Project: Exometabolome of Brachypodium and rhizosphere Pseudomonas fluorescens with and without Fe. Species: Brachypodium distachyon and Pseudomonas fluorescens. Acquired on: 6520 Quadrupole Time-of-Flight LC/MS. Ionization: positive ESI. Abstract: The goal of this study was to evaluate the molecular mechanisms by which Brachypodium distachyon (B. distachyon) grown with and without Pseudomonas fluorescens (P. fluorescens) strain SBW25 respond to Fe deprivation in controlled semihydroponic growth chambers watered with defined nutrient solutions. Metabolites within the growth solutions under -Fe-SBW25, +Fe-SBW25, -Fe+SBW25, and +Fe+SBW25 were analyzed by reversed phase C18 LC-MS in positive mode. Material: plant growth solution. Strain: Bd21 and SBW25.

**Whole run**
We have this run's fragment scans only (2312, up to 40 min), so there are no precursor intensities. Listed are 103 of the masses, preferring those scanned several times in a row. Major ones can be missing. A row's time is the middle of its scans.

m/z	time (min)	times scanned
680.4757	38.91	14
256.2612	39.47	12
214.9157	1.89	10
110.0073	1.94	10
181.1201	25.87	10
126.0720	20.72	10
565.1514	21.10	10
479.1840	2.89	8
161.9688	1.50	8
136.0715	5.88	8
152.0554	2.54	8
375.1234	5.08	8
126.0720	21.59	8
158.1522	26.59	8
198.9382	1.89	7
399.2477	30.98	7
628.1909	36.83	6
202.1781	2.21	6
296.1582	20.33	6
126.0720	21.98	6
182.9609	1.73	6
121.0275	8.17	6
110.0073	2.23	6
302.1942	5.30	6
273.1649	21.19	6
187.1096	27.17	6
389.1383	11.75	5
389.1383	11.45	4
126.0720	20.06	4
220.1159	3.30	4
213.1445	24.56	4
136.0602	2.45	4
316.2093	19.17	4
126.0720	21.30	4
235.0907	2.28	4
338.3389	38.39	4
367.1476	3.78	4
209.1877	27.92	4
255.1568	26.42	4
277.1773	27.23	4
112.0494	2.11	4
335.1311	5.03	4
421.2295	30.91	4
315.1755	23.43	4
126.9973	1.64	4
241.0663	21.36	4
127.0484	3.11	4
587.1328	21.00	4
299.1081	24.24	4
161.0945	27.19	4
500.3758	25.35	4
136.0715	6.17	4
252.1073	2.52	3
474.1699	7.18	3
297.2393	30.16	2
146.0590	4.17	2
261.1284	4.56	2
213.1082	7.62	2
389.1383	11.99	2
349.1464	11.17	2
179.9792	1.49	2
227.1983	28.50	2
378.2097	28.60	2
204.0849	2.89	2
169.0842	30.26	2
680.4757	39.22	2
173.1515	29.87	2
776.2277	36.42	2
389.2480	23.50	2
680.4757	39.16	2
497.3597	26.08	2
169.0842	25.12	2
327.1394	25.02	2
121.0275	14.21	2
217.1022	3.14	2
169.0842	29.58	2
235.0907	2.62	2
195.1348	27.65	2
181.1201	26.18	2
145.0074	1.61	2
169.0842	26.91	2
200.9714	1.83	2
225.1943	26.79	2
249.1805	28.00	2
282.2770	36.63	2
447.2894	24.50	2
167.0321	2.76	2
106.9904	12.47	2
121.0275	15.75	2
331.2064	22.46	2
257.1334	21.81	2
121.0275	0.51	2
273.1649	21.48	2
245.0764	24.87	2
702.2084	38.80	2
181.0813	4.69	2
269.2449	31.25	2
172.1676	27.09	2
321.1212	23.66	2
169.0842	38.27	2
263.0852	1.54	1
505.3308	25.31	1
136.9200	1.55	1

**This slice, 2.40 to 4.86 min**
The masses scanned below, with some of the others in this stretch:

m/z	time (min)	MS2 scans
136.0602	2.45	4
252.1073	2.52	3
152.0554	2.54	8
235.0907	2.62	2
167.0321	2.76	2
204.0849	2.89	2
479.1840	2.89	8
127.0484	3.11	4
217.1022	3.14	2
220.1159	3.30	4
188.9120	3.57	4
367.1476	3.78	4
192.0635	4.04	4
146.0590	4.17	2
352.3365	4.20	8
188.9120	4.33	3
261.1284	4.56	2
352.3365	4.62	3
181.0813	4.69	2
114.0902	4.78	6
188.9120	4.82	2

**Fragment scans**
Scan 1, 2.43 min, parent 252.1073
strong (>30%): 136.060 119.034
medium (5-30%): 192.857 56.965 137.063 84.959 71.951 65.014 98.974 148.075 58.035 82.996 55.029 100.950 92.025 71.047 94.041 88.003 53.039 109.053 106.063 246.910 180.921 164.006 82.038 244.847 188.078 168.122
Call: Ion C10H14N5O3+, likely [M+H]+ of C10H13N5O3; structure open. Estimated probability 0.92. Likely class: Imidazopyrimidines.
Peaks:
m/z 55.029 C2H3N2+ loss of C8H11N3O3
m/z 119.034 C5H3N4+ loss of C5H11NO3
m/z 136.060 C5H6N5+ loss of C5H8O3
m/z 168.122 C7H14N5+ loss of C3O3
Ranked candidates for C10H13N5O3 [M+H]+:
cordycepin, Nc1ncnc2c1ncn2C1OC(CO)CC1O 9%
Oxetanocin A, Nc1ncnc2c1ncn2C1OC(CO)C1CO 4%
other 87%

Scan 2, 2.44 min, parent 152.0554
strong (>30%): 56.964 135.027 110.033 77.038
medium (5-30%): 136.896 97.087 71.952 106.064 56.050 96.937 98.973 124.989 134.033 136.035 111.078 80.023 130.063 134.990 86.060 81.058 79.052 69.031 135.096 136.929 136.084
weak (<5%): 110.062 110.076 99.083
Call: Ion formula C5H6N5O+; adduct and structure open. Much of the strong signal is not assigned to this ion.

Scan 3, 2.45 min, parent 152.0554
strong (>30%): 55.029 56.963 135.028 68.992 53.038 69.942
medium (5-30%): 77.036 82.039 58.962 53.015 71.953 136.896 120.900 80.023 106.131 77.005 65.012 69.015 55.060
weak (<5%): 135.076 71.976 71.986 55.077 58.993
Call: Ion formula C5H6N5O+; adduct and structure open. Much of the strong signal is not assigned to this ion.

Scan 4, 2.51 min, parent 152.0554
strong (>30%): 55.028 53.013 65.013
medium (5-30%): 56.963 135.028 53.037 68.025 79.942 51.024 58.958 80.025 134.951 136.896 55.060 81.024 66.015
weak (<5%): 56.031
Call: Ion formula C5H6N5O+; adduct and structure open. Estimated probability 1.00.
Peaks:
m/z 53.013 C2HN2+ loss of C3H5N3O
m/z 55.028 C2H3N2+ loss of C3H3N3O
m/z 65.013 C3HN2+ loss of C2H5N3O

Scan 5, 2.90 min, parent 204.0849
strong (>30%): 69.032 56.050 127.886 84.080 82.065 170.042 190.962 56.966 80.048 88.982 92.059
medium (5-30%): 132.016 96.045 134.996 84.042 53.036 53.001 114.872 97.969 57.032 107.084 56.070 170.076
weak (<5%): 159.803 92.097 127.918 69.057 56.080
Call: Ion C8H14NO5+, likely [M+H]+ of C8H13NO5; structure open.

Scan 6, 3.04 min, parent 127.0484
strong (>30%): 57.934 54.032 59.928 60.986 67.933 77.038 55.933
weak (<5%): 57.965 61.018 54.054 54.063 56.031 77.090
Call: Ion formula C5H7N2O2+; adduct and structure open. A better scan would help confirm this. Much of the strong signal is not assigned to this ion.

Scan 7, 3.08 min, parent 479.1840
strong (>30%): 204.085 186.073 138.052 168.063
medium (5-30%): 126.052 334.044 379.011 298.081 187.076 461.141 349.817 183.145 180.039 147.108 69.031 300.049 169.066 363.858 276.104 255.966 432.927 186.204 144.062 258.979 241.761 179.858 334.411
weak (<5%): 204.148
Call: Ion C19H31N2O12+, likely [M+H]+ of C19H30N2O12; structure open.

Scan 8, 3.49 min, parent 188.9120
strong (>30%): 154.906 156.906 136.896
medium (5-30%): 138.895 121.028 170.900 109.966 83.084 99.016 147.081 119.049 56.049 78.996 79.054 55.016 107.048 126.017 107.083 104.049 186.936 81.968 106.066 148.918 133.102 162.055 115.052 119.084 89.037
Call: Reads as inorganic or metal-containing ion. Estimated probability 0.80.

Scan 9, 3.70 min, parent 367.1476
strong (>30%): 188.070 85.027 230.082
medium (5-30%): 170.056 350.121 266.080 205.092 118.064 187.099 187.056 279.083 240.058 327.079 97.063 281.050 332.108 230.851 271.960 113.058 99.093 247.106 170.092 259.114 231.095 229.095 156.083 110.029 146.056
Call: Best ion formula, uncertain: C17H23N2O7+. Estimated probability 0.57.
Peaks:
m/z 85.027 C4H5O2+
m/z 97.063 C6H9O+
m/z 113.058 C6H9O2+
m/z 118.064 C8H8N+
m/z 170.056 C8H10O4+•
m/z 188.070 C11H10NO2+ loss of C6H13NO5
m/z 229.095 C13H13N2O2+ loss of C4H10O5
m/z 230.082 C16H10N2+•
m/z 231.095 C9H15N2O5+ loss of C8H8O2
m/z 247.106 C13H15N2O3+ loss of C4H8O4
m/z 259.114 C12H19O6+ loss of C5H4N2O
m/z 266.080 C16H12NO3+
m/z 279.083 C14H15O6+ loss of C3H8N2O
m/z 350.121 C17H20NO7+ loss of NH3

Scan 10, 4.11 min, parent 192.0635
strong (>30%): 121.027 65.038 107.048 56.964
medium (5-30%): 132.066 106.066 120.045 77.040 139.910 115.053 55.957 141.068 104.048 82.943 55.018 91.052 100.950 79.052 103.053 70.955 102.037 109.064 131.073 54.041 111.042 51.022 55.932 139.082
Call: Best ion formula, uncertain: C10H10NO3+.

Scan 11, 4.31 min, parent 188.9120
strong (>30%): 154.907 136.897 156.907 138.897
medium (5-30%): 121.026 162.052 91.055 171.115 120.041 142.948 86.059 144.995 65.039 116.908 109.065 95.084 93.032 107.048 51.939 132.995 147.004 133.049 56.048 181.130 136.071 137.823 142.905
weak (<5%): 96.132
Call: Reads as inorganic or metal-containing ion. Estimated probability 0.80.

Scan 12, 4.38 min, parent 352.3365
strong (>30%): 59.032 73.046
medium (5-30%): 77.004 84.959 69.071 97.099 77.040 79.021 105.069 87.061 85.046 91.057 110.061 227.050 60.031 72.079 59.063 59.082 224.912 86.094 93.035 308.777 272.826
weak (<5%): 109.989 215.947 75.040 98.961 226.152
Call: By mass alone: 105.069 C8H9+, 72.079 C4H10N+.

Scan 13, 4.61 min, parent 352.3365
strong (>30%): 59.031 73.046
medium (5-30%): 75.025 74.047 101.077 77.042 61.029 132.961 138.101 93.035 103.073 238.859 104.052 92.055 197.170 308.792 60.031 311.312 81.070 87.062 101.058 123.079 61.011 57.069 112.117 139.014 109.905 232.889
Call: By mass alone: 81.070 C6H9+, 61.029 C2H5O2+, 57.069 C4H9+.

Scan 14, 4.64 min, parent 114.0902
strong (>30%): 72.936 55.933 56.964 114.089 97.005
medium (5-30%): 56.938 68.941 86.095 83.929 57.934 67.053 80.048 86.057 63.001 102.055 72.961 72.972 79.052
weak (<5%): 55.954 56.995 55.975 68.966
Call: Best ion formula, uncertain: C6H12NO+. A better scan would help confirm this. Much of the strong signal is not assigned to this ion.

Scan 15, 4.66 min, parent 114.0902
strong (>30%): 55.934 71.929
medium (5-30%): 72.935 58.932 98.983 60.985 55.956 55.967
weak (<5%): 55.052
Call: Reads as inorganic or metal-containing ion. Estimated probability 0.80.

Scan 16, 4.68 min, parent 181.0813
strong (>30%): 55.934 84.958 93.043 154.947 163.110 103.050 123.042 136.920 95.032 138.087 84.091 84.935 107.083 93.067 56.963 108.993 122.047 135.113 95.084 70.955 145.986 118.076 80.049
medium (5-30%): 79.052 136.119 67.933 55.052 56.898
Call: Best ion formula, uncertain: C8H14NaO3+. The call may need more than this one scan. Much of the strong signal is not assigned to this ion.

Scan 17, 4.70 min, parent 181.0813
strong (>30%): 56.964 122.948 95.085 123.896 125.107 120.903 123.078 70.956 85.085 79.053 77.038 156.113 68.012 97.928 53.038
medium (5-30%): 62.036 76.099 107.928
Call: By mass alone: 95.085 C7H11+, 53.038 C4H5+.

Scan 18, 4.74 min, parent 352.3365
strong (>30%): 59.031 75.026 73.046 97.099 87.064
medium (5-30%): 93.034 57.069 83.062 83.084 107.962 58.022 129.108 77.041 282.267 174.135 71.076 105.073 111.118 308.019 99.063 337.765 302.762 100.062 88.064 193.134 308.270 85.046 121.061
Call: By mass alone: 97.099 C7H13+, 83.084 C6H11+, 57.069 C4H9+.

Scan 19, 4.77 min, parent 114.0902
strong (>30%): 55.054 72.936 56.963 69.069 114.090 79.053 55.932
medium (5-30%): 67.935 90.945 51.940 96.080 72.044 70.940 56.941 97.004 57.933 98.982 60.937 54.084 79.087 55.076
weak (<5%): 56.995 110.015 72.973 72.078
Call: Ion formula C6H12NO+; adduct and structure open. A better scan would help confirm this. Much of the strong signal is not assigned to this ion.

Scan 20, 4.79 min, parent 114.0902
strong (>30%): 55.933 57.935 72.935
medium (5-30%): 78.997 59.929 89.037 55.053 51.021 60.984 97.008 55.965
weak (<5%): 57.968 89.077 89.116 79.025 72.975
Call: Reads as inorganic or metal-containing ion. Estimated probability 0.80.

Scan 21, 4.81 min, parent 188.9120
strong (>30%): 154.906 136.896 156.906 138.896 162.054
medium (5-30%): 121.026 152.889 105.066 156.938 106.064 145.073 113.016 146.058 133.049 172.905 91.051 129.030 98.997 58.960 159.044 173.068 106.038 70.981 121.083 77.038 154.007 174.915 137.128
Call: Reads as inorganic or metal-containing ion. Estimated probability 0.80.

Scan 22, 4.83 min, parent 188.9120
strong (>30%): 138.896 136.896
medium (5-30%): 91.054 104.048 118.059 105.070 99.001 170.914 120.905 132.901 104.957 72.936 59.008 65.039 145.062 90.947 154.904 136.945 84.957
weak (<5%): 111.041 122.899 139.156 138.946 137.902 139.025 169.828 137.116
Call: Reads as inorganic or metal-containing ion. Estimated probability 0.80.

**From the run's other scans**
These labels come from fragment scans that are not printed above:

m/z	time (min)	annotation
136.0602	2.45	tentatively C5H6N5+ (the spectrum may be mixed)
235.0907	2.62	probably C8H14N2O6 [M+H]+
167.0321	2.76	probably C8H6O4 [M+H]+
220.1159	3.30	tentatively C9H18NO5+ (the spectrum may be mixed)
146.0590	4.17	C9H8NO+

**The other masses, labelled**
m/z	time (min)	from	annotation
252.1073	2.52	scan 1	probably C10H13N5O3 [M+H]+
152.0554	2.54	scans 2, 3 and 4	probably C5H6N5O+ (the spectrum may be mixed)
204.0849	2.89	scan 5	probably C8H13NO5 [M+H]+
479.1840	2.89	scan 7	probably C19H30N2O12 [M+H]+
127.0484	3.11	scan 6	probably C5H7N2O2+ (the spectrum may be mixed)
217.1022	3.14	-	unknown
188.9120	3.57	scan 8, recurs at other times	probably an inorganic or metal-containing ion (perhaps background, or a peak's tail)
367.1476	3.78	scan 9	tentatively C17H23N2O7+
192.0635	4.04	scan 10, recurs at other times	tentatively C10H10NO3+ (perhaps background, or a peak's tail)
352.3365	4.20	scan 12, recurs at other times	unknown (perhaps background, or a peak's tail)
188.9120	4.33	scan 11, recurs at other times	probably an inorganic or metal-containing ion (perhaps background, or a peak's tail)
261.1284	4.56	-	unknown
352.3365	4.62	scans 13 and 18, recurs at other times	unknown (perhaps background, or a peak's tail)
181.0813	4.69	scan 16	tentatively C8H14NaO3+ (the spectrum may be mixed)
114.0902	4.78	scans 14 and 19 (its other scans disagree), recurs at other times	tentatively C6H12NO+ (the spectrum may be mixed) (perhaps background, or a peak's tail)
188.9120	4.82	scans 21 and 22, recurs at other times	probably an inorganic or metal-containing ion (perhaps background, or a peak's tail)